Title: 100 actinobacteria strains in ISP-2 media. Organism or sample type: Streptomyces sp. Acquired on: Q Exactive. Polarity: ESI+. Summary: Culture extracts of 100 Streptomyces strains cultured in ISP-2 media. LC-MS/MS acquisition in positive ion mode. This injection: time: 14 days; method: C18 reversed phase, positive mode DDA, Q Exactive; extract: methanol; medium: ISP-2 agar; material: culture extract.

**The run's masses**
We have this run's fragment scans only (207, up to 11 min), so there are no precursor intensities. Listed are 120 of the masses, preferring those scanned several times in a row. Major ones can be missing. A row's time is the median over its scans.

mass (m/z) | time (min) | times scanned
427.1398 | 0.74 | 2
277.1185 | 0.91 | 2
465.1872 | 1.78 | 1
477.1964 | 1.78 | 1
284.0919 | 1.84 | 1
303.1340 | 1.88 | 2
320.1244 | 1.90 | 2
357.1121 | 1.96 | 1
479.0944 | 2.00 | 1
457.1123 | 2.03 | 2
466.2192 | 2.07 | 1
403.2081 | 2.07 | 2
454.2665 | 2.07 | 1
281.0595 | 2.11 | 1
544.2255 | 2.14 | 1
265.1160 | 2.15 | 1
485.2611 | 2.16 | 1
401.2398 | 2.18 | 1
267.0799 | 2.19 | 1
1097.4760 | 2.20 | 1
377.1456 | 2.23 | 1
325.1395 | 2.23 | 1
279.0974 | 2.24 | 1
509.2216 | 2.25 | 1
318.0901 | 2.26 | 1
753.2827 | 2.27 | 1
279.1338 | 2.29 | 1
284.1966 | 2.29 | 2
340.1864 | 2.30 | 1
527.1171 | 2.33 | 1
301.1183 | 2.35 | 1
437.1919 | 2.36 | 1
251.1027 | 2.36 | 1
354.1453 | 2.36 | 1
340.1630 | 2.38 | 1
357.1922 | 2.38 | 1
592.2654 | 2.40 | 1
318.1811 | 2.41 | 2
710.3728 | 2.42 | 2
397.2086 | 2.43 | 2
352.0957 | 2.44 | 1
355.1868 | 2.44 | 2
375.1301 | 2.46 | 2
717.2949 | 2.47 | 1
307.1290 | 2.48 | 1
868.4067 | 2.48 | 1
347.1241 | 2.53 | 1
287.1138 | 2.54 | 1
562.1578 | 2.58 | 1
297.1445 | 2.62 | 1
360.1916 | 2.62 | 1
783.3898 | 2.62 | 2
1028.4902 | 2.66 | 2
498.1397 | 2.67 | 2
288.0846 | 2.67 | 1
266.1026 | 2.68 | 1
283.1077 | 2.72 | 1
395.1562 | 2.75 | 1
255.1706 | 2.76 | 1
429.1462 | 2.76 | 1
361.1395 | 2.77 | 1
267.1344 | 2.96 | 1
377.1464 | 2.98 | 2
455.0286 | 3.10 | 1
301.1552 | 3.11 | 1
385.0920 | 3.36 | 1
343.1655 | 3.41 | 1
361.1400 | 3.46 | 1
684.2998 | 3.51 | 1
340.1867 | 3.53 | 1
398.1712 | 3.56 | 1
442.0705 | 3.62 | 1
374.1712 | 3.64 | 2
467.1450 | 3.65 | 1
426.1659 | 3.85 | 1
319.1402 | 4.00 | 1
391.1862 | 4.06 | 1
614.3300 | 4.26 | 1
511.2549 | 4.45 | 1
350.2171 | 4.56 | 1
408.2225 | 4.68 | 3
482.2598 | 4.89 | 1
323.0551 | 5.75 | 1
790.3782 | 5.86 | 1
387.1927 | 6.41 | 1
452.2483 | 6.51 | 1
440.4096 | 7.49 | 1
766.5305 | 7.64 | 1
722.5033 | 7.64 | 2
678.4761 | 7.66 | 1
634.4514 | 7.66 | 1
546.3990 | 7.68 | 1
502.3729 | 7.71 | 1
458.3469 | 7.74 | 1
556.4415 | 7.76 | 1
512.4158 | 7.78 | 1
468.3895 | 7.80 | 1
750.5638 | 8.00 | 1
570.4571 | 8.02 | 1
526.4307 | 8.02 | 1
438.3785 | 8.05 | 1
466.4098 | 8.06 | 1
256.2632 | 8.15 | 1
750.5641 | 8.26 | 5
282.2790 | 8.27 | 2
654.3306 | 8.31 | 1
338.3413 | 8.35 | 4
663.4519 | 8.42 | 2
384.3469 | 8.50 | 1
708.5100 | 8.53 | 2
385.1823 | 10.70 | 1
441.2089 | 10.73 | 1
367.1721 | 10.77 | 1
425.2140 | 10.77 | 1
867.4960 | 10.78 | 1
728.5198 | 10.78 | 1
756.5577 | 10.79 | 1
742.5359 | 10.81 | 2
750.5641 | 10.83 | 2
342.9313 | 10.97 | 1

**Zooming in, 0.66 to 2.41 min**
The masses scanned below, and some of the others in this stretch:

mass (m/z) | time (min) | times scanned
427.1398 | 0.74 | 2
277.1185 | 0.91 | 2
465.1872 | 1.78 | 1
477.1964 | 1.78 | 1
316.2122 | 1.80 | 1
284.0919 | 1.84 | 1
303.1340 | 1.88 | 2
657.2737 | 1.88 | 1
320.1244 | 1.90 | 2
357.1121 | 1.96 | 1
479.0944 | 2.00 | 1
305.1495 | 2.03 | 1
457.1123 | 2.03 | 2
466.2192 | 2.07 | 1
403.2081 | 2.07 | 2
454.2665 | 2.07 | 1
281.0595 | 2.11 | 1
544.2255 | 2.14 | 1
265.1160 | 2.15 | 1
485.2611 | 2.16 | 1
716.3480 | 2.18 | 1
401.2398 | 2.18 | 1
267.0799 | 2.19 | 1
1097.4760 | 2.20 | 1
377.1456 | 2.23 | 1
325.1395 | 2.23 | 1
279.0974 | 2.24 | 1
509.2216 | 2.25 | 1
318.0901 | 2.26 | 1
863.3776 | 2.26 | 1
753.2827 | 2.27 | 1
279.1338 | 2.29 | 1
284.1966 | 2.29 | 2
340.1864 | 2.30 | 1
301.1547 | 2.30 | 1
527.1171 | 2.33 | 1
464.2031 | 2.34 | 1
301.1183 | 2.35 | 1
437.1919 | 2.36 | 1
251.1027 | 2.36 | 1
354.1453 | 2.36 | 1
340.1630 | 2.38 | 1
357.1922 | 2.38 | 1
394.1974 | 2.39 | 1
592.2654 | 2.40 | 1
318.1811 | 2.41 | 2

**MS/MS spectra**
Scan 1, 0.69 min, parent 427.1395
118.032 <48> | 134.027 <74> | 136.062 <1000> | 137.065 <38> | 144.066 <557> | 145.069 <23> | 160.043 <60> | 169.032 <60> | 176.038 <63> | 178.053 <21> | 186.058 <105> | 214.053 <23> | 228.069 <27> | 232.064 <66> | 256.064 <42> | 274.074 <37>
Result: Ion C16H23N6O6S+, likely [M+H]+ of C16H22N6O6S; structure open. Likely class: 5'-deoxyribonucleosides.
Peak formulas, by exact mass:
  118.032 C4H8NOS+
  134.027 C4H8NO2S+
  136.062 C5H6N5+
  144.066 C6H10NO3+
  160.043 C6H10NO2S+
  169.032 C8H9O2S+
  176.038 C6H10NO3S+
  186.058 C8H12NO2S+
  256.064 C11H14NO4S+
Chance of each structure for C16H22N6O6S [M+H]+:
  CC(=O)NC(CCSCC1OC(n2cnc3c(N)ncnc32)C(O)C1O)C(=O)O (in silico): 21%
  other: 79%

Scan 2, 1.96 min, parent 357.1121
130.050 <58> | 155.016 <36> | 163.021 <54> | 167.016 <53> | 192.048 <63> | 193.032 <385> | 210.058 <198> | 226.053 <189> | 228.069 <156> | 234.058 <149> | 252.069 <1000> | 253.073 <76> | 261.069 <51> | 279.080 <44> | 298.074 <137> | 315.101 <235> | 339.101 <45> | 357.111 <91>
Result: Ion C15H21N2O6S+, likely [M+H]+ of C15H20N2O6S; structure open. Likely class: Carboxylic acids and derivatives.
Peak formulas, by exact mass:
  130.050 C5H8NO3+
  163.021 C9H7OS+
  167.016 C8H7O2S+
  192.048 C10H10NOS+
  193.032 C10H9O2S+
  210.058 C10H12NO2S+
  226.053 C10H12NO3S+
  228.069 C10H14NO3S+
  234.058 C12H12NO2S+
  252.069 C12H14NO3S+
  261.069 C13H13N2O2S+
  279.080 C13H15N2O3S+ (loss of C2H6O3)
  298.074 C13H16NO5S+ (loss of C2H5NO)
  315.101 C13H19N2O5S+ (loss of C2H2O)
  339.101 C15H19N2O5S+ (loss of H2O)
  357.111 precursor

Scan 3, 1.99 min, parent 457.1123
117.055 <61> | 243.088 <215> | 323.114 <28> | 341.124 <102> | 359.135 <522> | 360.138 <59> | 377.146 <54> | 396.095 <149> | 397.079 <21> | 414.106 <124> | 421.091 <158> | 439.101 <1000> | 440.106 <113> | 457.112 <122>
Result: Level 3: C17H21N4O9P | [M+H]+ | flavin mononucleotide or isomer | c12cc(C)c(C)cc1n(CC(O)C(O)C(O)COP(=O)(O)O)c1nc(=O)nc(O)c-1n2.
Peak formulas, by exact mass:
  359.135 C17H19N4O5+ (loss of H3PO4)
  396.095 C16H19N3O7P+ (loss of CH3NO2)
  421.091 C17H18N4O7P+ (loss of 2 H2O)
  439.101 C17H20N4O8P+ (loss of H2O)
  457.112 precursor

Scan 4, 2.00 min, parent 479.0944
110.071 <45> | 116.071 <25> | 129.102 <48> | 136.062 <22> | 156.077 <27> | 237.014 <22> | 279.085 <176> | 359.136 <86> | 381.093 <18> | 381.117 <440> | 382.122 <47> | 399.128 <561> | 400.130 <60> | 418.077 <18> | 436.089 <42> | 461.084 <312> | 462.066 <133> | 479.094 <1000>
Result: Elutes with scan 3, and the two masses fit one molecule, C17H21N4O9P, as [M+H]+ there and [M+Na]+ here. The ion is then C17H21N4NaO9P+.
Peak formulas, by exact mass:
  110.071 C5H8N3+
  116.071 C5H10NO2+
  129.102 C6H13N2O+
  156.077 C6H10N3O2+
  381.117 C17H18N4NaO5+ (loss of H3PO4)
  399.128 C17H20N4NaO6+ (loss of HPO3)
  436.089 C16H20N3NaO8P+ (loss of HNCO)
  461.084 C17H19N4NaO8P+ (loss of H2O)
  462.066 C17H18N3NaO9P+ (loss of NH3)
  479.094 precursor
Chance of each structure for C17H21N4O9P [M+Na]+:
  flavin mononucleotide, Cc1cc2nc3c(O)nc(=O)nc-3n(CC(O)C(O)C(O)COP(=O)(O)O)c2cc1C: 21%
  Cc1ccc2c(nc3c(=O)[nH]c(=O)nc-3n2CC(O)C(O)C(O)COP(=O)(O)O)c1C: 3%
  other: 76%

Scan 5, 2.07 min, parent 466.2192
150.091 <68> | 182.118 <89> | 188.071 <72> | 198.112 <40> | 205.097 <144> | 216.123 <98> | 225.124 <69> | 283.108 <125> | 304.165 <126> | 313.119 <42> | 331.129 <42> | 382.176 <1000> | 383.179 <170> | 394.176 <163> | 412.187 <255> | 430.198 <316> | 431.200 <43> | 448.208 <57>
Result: Ion C22H32N3O8+, likely [M+H]+ of C22H31N3O8; structure open.
Peak formulas, by exact mass:
  150.091 C9H12NO+
  182.118 C10H16NO2+
  188.071 C11H10NO2+
  198.112 C10H16NO3+
  205.097 C11H13N2O2+
  216.123 C10H18NO4+
  225.124 C11H17N2O3+
  304.165 C16H22N3O3+
  331.129 C17H19N2O5+
  382.176 C21H24N3O4+
  394.176 C22H24N3O4+
  412.187 C22H26N3O5+ (loss of 3 H2O)
  430.198 C22H28N3O6+ (loss of 2 H2O)
  448.208 C22H30N3O7+ (loss of H2O)

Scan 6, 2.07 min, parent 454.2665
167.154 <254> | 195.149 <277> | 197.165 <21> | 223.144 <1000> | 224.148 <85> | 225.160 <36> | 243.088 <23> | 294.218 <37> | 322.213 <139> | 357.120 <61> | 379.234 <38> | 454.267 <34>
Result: Low-mass fragments fit 167.154 C10H19N2+. Formula candidates: C21H36N5O6+, score 0.11. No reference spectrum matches.

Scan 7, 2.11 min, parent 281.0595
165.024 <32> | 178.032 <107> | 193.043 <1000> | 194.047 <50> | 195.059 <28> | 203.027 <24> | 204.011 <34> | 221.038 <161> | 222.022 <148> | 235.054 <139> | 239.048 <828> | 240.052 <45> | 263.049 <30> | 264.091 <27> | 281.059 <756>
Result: Ion C12H13N2O4S+, likely [M+H]+ of C12H12N2O4S; structure open. Likely class: Carboxylic acids and derivatives.
Peak formulas, by exact mass:
  178.032 C9H8NOS+
  193.043 C9H9N2OS+ (loss of C3H4O3)
  221.038 C10H9N2O2S+ (loss of C2H4O2)
  222.022 C10H8NO3S+ (loss of C2H5NO)
  235.054 C11H11N2O2S+ (loss of CH2O2)
  239.048 C10H11N2O3S+ (loss of C2H2O)
  281.059 precursor
Chance of each structure for C12H12N2O4S [M+H]+:
  CC(=O)NC(Cc1cc(O)c2ncsc2c1)C(=O)O (in silico): 16%
  CC(=O)NC(Cc1ccc(O)c2ncsc12)C(=O)O (in silico): 3%
  other: 81%

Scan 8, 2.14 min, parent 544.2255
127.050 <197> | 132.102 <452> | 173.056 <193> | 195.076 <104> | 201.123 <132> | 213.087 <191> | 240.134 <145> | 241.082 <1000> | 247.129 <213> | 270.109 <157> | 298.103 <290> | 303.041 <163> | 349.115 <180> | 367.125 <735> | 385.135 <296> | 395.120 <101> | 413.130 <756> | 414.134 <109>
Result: Low-mass fragments fit 173.056 C6H9N2O4+, 132.102 C6H14NO2+, 127.050 C5H7N2O2+. Formula candidates: C22H34N5O11+, score 0.24. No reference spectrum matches.

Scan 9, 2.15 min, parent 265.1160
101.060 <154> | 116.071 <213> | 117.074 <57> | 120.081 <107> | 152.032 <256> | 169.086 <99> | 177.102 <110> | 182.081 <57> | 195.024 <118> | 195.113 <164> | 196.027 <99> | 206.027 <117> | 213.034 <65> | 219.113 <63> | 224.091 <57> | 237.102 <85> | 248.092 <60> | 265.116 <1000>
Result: Ion C11H18N2NaO4+, likely [M+Na]+ of C11H18N2O4; structure open. A better scan would help confirm this.
Peak formulas, by exact mass:
  101.060 C5H9O2+
  116.071 C5H10NO2+
  120.081 C8H10N+
  152.032 C5H7NNaO3+
  169.086 C9H13O3+ (loss of C2H5N2NaO)
  177.102 C10H13N2O+
  182.081 C9H12NO3+ (loss of C2H6NNaO)
  195.113 C10H15N2O2+ (loss of CH3NaO2)
  224.091 C11H14NO4+
  265.116 precursor

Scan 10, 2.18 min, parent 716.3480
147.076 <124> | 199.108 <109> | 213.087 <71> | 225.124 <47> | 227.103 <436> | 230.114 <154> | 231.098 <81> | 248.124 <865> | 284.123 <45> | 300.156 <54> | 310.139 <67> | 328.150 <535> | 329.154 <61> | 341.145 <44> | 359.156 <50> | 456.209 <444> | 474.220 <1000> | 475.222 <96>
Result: Best ion formula, uncertain: C30H50N7O13+.
Peak formulas, by exact mass:
  147.076 C5H11N2O3+
  199.108 C9H15N2O3+
  213.087 C9H13N2O4+
  225.124 C11H17N2O3+
  227.103 C10H15N2O4+
  284.123 C12H18N3O5+

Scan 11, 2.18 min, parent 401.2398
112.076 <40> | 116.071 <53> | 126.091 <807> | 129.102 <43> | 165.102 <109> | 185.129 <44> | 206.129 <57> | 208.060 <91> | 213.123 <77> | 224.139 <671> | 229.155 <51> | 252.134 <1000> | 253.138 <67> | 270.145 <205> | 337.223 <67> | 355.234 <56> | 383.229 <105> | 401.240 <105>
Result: Ion C18H33N4O6+, likely [M+H]+ of C18H32N4O6; structure open.
Peak formulas, by exact mass:
  116.071 C5H10NO2+
  126.091 C7H12NO+
  129.102 C6H13N2O+
  165.102 C9H13N2O+
  185.129 C9H17N2O2+
  206.129 C11H16N3O+
  208.060 C10H10NO4+
  213.123 C10H17N2O3+
  224.139 C11H18N3O2+
  229.155 C11H21N2O3+
  252.134 C12H18N3O3+
  270.145 C12H20N3O4+
  337.223 C17H29N4O3+ (loss of CH2O2 + H2O)
  355.234 C17H31N4O4+ (loss of CH2O2)
  383.229 C18H31N4O5+ (loss of H2O)
  401.240 precursor

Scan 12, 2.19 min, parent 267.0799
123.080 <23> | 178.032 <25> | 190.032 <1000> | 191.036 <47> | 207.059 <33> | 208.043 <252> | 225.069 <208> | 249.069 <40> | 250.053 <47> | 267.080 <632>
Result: Ion C12H15N2O3S+, likely [M+H]+ of C12H14N2O3S; structure open.
Peak formulas, by exact mass:
  190.032 C10H8NOS+ (loss of C2H7NO2)
  208.043 C10H10NO2S+ (loss of C2H5NO)
  225.069 C10H13N2O2S+ (loss of C2H2O)
  250.053 C12H12NO3S+ (loss of NH3)
  267.080 precursor

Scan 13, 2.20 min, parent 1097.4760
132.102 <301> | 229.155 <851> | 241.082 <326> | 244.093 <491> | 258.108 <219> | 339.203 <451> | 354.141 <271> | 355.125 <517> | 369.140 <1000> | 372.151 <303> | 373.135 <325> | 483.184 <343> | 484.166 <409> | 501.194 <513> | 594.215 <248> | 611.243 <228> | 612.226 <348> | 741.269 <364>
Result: Low-mass fragments fit 132.102 C6H14NO2+. Formula: undetermined. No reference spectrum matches.

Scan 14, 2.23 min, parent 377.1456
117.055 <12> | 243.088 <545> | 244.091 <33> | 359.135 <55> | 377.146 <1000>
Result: [M+H]+ of C17H20N4O6, probably Riboflavin, Cc1cc2nc3c(=O)[nH]c(=O)nc-3n(CC(O)C(O)C(O)CO)c2cc1C. Likely class: Pteridines and derivatives.
Peak formulas, by exact mass:
  359.135 C17H19N4O5+ (loss of H2O)
  377.146 precursor
Chance of each structure for C17H20N4O6 [M+H]+:
  Riboflavin, Cc1cc2nc3c(=O)[nH]c(=O)nc-3n(CC(O)C(O)C(O)CO)c2cc1C: 90%
  other: 10%

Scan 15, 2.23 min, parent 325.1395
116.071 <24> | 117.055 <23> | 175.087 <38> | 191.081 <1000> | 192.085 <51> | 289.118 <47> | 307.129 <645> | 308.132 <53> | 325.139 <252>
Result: [M+H]+ of C15H20N2O6, probably Quinoxalinedione + 2Methyl +, Cc1cc2[nH]c(=O)c(=O)n(CC(O)C(O)C(O)CO)c2cc1C. Likely class: Diazanaphthalenes.
Peak formulas, by exact mass:
  191.081 C10H11N2O2+ (*n1c(=O)c(=O)[nH]c2cc(C)c(C)cc21)
  289.118 C15H17N2O4+ (loss of 2 H2O)
  307.129 C15H19N2O5+ (loss of H2O)
  325.139 precursor
Chance of each structure for C15H20N2O6 [M+H]+:
  Quinoxalinedione + 2Methyl +, Cc1cc2[nH]c(=O)c(=O)n(CC(O)C(O)C(O)CO)c2cc1C: 81%
  other: 19%

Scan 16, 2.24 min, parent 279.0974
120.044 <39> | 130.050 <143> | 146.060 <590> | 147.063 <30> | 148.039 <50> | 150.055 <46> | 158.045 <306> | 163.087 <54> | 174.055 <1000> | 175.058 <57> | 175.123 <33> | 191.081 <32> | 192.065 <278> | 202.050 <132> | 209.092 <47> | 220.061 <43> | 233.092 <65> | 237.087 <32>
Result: Ion C13H15N2O5+, likely [M+H]+ of C13H14N2O5; structure open.
Peak formulas, by exact mass:
  130.050 C5H8NO3+
  146.060 C9H8NO+
  148.039 C8H6NO2+
  150.055 C8H8NO2+
  158.045 C6H8NO4+
  163.087 C9H11N2O+
  174.055 C10H8NO2+
  192.065 C10H10NO3+ (loss of C3H5NO2)
  202.050 C11H8NO3+ (loss of C2H7NO2)
  209.092 C10H13N2O3+ (loss of C3H2O2)
  220.061 C11H10NO4+ (loss of C2H5NO)
  233.092 C12H13N2O3+ (loss of CH2O2)
Chance of each structure for C13H14N2O5 [M+H]+:
  2-acetamido-4-(2-formamidophenyl)-4-oxobutanoic acid, CC(=O)NC(CC(=O)c1ccccc1NC=O)C(=O)O (in silico): 15%
  CC(=O)C(=O)NC(CC(=O)c1ccccc1N)C(=O)O: 5%
  other: 80%

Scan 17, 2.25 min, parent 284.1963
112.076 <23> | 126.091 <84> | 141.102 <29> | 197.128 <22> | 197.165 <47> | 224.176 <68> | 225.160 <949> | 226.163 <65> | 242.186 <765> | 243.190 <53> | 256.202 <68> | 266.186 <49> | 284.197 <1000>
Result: Ion C14H26N3O3+, likely [M+H]+ of C14H25N3O3; structure open.
Peak formulas, by exact mass:
  126.091 C7H12NO+
  197.165 C11H21N2O+ (loss of C3H5NO2)
  224.176 C12H22N3O+ (loss of C2H4O2)
  225.160 C12H21N2O2+ (loss of C2H5NO)
  242.186 C12H24N3O2+ (loss of C2H2O)
  256.202 C13H26N3O2+ (loss of CO)
  266.186 C14H24N3O2+ (loss of H2O)
  284.197 precursor
Chance of each structure for C14H25N3O3 [M+H]+:
  CC(=O)NCCCCC1NC(=O)C(CC(C)C)NC1=O (in silico): 13%
  other: 87%

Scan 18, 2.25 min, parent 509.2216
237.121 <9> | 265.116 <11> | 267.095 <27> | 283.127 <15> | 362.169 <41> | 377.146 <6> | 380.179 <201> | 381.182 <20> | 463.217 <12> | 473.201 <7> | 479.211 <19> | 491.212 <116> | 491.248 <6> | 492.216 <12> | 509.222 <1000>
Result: Ion C21H34N4NaO9+, likely [M+Na]+ of C21H34N4O9; structure open. Likely class: Polypeptides.
Peak formulas, by exact mass:
  237.121 C10H18N2NaO3+
  265.116 C11H18N2NaO4+
  267.095 C10H16N2NaO5+
  283.127 C11H20N2NaO5+
  362.169 C16H25N3NaO5+
  380.179 C16H27N3NaO6+
  463.217 C20H32N4NaO7+ (loss of CH2O2)
  479.211 C20H32N4NaO8+ (loss of CH2O)
  491.212 C21H32N4NaO8+ (loss of H2O)
  509.222 precursor

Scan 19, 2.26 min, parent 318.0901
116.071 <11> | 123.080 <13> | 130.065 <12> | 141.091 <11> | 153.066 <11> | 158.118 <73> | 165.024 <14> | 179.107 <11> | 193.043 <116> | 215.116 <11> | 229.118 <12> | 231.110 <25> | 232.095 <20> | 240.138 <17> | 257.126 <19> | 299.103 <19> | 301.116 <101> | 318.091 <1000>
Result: Low-mass fragments fit 153.066 C7H9N2O2+, 130.065 C9H8N+, 116.071 C5H10NO2+. Formula: undetermined. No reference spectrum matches.

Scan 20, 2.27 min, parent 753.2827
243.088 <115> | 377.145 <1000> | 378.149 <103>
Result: Elutes with scan 14, and together they fit one molecule, C17H20N4O6, as [M+H]+ there and [2M+H]+ here. That would make the ion C34H41N8O12+.

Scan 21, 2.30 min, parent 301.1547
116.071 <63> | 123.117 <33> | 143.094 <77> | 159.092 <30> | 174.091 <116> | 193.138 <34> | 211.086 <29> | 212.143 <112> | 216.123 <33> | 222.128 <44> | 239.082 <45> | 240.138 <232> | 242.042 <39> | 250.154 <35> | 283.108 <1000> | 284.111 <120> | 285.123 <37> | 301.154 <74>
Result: Ion formula C17H21N2O3+; adduct and structure open. This ion alone may not settle the call. Some main peaks are unassigned, so the spectrum may be mixed.

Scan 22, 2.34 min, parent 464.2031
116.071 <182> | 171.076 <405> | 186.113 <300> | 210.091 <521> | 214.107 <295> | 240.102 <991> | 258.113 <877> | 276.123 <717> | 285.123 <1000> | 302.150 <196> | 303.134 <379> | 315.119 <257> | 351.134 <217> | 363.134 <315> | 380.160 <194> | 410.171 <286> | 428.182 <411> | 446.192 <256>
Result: Ion C22H30N3O8+, likely [M+H]+ of C22H29N3O8; structure open.
Peak formulas, by exact mass:
  116.071 C5H10NO2+
  171.076 C7H11N2O3+
  186.113 C9H16NO3+
  210.091 C14H12NO+
  214.107 C10H16NO4+
  240.102 C15H14NO2+
  258.113 C15H16NO3+
  276.123 C15H18NO4+
  285.123 C16H17N2O3+
  302.150 C16H20N3O3+
  303.134 C16H19N2O4+
  315.119 C13H19N2O7+
  351.134 C20H19N2O4+
  363.134 C21H19N2O4+
  380.160 C21H22N3O4+
  410.171 C22H24N3O5+ (loss of 3 H2O)
  428.182 C22H26N3O6+ (loss of 2 H2O)
  446.192 C22H28N3O7+ (loss of H2O)

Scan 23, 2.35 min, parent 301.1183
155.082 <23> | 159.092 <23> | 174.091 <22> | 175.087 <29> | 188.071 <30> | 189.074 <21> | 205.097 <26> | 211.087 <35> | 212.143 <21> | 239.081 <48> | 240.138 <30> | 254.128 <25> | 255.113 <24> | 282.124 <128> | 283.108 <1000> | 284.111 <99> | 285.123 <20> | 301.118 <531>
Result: [M+H]+ of C16H16N2O4; best candidate, uncertain: 3,4,5-trihydroxy-1-(9H-pyrido[3,4-b]indol-1-yl)pentan-1-one, O=C(CC(O)C(O)CO)c1nccc2c1[nH]c1ccccc12.
Peak formulas, by exact mass:
  239.081 C14H11N2O2+ (loss of C2H6O2)
  283.108 C16H15N2O3+ (loss of H2O)
  301.118 precursor
Chance of each structure for C16H16N2O4 [M+H]+:
  3,4,5-trihydroxy-1-(9H-pyrido[3,4-b]indol-1-yl)pentan-1-one, O=C(CC(O)C(O)CO)c1nccc2c1[nH]c1ccccc12: 63%
  3,4,5-trihydroxy-2-(9H-pyrido[3,4-b]indol-1-yl)pentanal, O=CC(c1nccc2c1[nH]c1ccccc12)C(O)C(O)CO: 8%
  other: 29%

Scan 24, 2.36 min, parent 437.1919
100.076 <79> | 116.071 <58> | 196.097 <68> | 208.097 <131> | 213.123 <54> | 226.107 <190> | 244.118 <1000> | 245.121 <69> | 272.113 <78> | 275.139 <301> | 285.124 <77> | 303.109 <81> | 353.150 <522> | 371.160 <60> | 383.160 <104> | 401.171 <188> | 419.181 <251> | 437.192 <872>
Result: Best ion formula, uncertain: C21H29N2O8+. Likely class: Carboxylic acids and derivatives.
Peak formulas, by exact mass:
  100.076 C5H10NO+
  116.071 C5H10NO2+
  196.097 C10H14NO3+
  208.097 C11H14NO3+
  213.123 C10H17N2O3+
  226.107 C11H16NO4+
  244.118 C11H18NO5+
  272.113 C12H18NO6+
  275.139 C15H19N2O3+
  285.124 C16H17N2O3+
  303.109 C13H19O8+
  353.150 C20H21N2O4+
  371.160 C20H23N2O5+
  383.160 C21H23N2O5+ (loss of 3 H2O)
  401.171 C21H25N2O6+ (loss of 2 H2O)
  419.181 C21H27N2O7+ (loss of H2O)
  437.192 precursor

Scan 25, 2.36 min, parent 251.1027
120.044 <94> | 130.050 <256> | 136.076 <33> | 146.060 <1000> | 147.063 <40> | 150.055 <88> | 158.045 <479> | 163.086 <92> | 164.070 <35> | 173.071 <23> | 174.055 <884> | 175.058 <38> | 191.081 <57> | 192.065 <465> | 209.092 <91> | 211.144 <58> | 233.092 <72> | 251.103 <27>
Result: Level 3: C12H14N2O4 | [M+H]+ | CC(=O)NC(CC(=O)c1ccccc1N)C(=O)O or isomer.
Peak formulas, by exact mass:
  120.044 C7H6NO+
  130.050 C5H8NO3+
  136.076 C8H10NO+
  146.060 C9H8NO+
  150.055 C8H8NO2+
  158.045 C6H8NO4+ (loss of C6H7N)
  163.086 C9H11N2O+ (loss of C3H4O3)
  164.070 C9H10NO2+ (loss of C3H5NO2)
  173.071 C10H9N2O+ (loss of C2H6O3)
  174.055 C10H8NO2+ (loss of C2H7NO2)
  191.081 C10H11N2O2+ (loss of C2H4O2)
  192.065 C10H10NO3+ (loss of C2H5NO)
  209.092 C10H13N2O3+ (loss of C2H2O)
  233.092 C12H13N2O3+ (loss of H2O)
  251.103 precursor

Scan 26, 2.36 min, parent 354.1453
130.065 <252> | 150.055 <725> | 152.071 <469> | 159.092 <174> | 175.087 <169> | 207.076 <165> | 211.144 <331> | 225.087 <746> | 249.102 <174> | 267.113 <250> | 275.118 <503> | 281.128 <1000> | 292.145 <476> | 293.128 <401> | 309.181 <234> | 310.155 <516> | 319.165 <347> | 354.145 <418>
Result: [M+H]+ of C19H19N3O4; a weak lead is Cc1ncc(CO)c(C2NC(C(=O)O)Cc3c2[nH]c2ccccc32)c1O or something close to it.
Peak formulas, by exact mass:
  130.065 C9H8N+
  150.055 C8H8NO2+
  152.071 C8H10NO2+
  159.092 C10H11N2+
  175.087 C10H11N2O+
  207.076 C10H11N2O3+
  225.087 C10H13N2O4+
  249.102 C16H13N2O+
  267.113 C16H15N2O2+ (loss of C3H5NO2)
  275.118 C18H15N2O+ (loss of CH5NO3)
  281.128 C17H17N2O2+ (loss of C2H3NO2)
  292.145 C18H18N3O+ (loss of CH2O3)
  293.128 C18H17N2O2+ (loss of CH3NO2)
  310.155 C18H20N3O2+ (loss of CO2)
  354.145 precursor
Chance of each structure for C19H19N3O4 [M+H]+:
  Cc1ncc(CO)c(C2NC(C(=O)O)Cc3c2[nH]c2ccccc32)c1O: 40%
  Cc1ncc(CO)c(C=NC(Cc2c[nH]c3ccccc23)C(=O)O)c1O: 5%
  O=C(O)C1=CC(=CC=NC(Cc2c[nH]c3ccccc23)C(=O)O)CCN1: 4%
  other: 51%

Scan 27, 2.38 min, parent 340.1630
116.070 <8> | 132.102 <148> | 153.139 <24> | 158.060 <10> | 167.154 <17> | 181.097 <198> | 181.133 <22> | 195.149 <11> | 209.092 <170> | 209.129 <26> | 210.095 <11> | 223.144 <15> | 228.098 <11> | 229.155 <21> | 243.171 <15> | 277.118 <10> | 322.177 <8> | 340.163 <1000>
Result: Ion C17H23N3NaO3+, likely [M+Na]+ of C17H23N3O3; structure open. This ion alone may not settle the call.
Peak formulas, by exact mass:
  116.070 C5H10NO2+
  132.102 C6H14NO2+
  153.139 C9H17N2+
  158.060 C10H8NO+
  167.154 C10H19N2+
  181.097 C9H13N2O2+
  181.133 C10H17N2O+
  195.149 C11H19N2O+
  209.092 C10H13N2O3+
  209.129 C11H17N2O2+
  223.144 C12H19N2O2+
  229.155 C11H21N2O3+
  340.163 precursor

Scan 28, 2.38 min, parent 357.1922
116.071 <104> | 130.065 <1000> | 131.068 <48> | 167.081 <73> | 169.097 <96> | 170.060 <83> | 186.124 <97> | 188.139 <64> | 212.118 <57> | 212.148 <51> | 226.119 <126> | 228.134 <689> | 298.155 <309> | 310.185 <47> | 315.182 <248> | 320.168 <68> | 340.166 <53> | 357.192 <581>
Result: Ion C19H25N4O3+, likely [M+H]+ of C19H24N4O3; structure open.
Peak formulas, by exact mass:
  116.071 C5H10NO2+
  130.065 C9H8N+
  167.081 C8H11N2O2+
  169.097 C8H13N2O2+
  170.060 C11H8NO+
  186.124 C8H16N3O2+
  188.139 C8H18N3O2+
  212.118 C13H14N3+
  226.119 C10H16N3O3+
  228.134 C10H18N3O3+
  298.155 C17H20N3O2+ (loss of C2H5NO)
  315.182 C17H23N4O2+ (loss of C2H2O)
  340.166 C19H22N3O3+ (loss of NH3)
  357.192 precursor
Chance of each structure for C19H24N4O3 [M+H]+:
  CC(=O)NCCCCC1NC(=O)C(Cc2c[nH]c3ccccc23)NC1=O (in silico): 16%
  other: 84%

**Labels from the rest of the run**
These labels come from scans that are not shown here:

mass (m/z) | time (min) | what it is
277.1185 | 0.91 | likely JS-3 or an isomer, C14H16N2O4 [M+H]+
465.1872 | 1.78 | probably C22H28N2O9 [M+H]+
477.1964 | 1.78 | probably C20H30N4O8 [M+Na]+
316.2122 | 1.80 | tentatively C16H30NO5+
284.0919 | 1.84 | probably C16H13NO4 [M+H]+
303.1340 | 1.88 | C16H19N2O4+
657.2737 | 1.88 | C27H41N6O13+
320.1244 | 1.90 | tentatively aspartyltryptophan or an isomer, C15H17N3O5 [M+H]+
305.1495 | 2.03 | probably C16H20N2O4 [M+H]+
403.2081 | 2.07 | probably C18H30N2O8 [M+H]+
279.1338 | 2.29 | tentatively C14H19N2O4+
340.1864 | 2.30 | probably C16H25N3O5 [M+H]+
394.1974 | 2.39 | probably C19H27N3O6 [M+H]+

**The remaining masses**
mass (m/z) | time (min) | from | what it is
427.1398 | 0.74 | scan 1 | probably C16H22N6O6S [M+H]+
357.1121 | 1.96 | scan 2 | probably C15H20N2O6S [M+H]+
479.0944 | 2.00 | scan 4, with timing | probably [M+Na]+ of the molecule that gives 457.1123 (tentatively flavin mononucleotide or an isomer)
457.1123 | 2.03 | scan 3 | tentatively flavin mononucleotide or an isomer, C17H21N4O9P [M+H]+
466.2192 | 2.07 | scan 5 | probably C22H31N3O8 [M+H]+
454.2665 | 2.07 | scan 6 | unlabelled
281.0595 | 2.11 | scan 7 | probably C12H12N2O4S [M+H]+
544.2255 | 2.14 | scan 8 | unlabelled
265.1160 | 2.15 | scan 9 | probably C11H18N2O4 [M+Na]+
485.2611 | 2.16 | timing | probably [2M+H]+ of the molecule that gives 265.1160 (C11H18N2O4)
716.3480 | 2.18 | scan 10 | tentatively C30H50N7O13+
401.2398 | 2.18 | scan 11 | probably C18H32N4O6 [M+H]+
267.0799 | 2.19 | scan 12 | probably C12H14N2O3S [M+H]+
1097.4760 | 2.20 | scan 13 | unlabelled
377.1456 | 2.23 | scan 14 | likely Riboflavin, C17H20N4O6 [M+H]+
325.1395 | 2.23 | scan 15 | likely Quinoxalinedione + 2Methyl +, C15H20N2O6 [M+H]+
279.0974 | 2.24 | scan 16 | probably C13H14N2O5 [M+H]+
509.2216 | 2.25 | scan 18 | probably C21H34N4O9 [M+Na]+
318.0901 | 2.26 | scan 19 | unlabelled
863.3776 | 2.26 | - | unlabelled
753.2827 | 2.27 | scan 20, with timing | probably [2M+H]+ of the molecule that gives 377.1456 (likely Riboflavin)
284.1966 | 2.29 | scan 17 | probably C14H25N3O3 [M+H]+
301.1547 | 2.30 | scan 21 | probably C17H21N2O3+ (the spectrum may be mixed)
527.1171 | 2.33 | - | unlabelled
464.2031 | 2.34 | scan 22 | probably C22H29N3O8 [M+H]+
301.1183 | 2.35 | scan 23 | tentatively 3,4,5-trihydroxy-1-(9H-pyrido[3,4-b]indol-1-yl)pentan-1-one, C16H16N2O4 [M+H]+
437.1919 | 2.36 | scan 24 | tentatively C21H29N2O8+
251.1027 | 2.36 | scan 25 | tentatively CC(=O)NC(CC(=O)c1ccccc1N)C(=O)O or an isomer, C12H14N2O4 [M+H]+
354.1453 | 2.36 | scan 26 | tentatively Cc1ncc(CO)c(C2NC(C(=O)O)Cc3c2[nH]c2ccccc32)c1O or an isomer, C19H19N3O4 [M+H]+
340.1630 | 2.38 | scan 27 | probably C17H23N3O3 [M+Na]+
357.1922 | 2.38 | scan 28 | probably C19H24N4O3 [M+H]+
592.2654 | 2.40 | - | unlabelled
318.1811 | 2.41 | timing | probably [M+H]+ of the molecule that gives 340.1630 (C17H23N3O3)

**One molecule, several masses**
- At 2.03 min, 2 masses probably come from one molecule, tentatively flavin mononucleotide or an isomer (C17H21N4O9P): 457.1123 [M+H]+ and 479.0944 [M+Na]+.
- At 2.15 min, 2 masses probably come from one molecule, C11H18N2O4: 265.1160 [M+Na]+ and 485.2611 [2M+H]+.
- At 2.23 min, 2 masses probably come from one molecule, likely Riboflavin (C17H20N4O6): 377.1456 [M+H]+ and 753.2827 [2M+H]+.
- At 2.38 min, 2 masses probably come from one molecule, C17H23N3O3: 340.1630 [M+Na]+ and 318.1811 [M+H]+.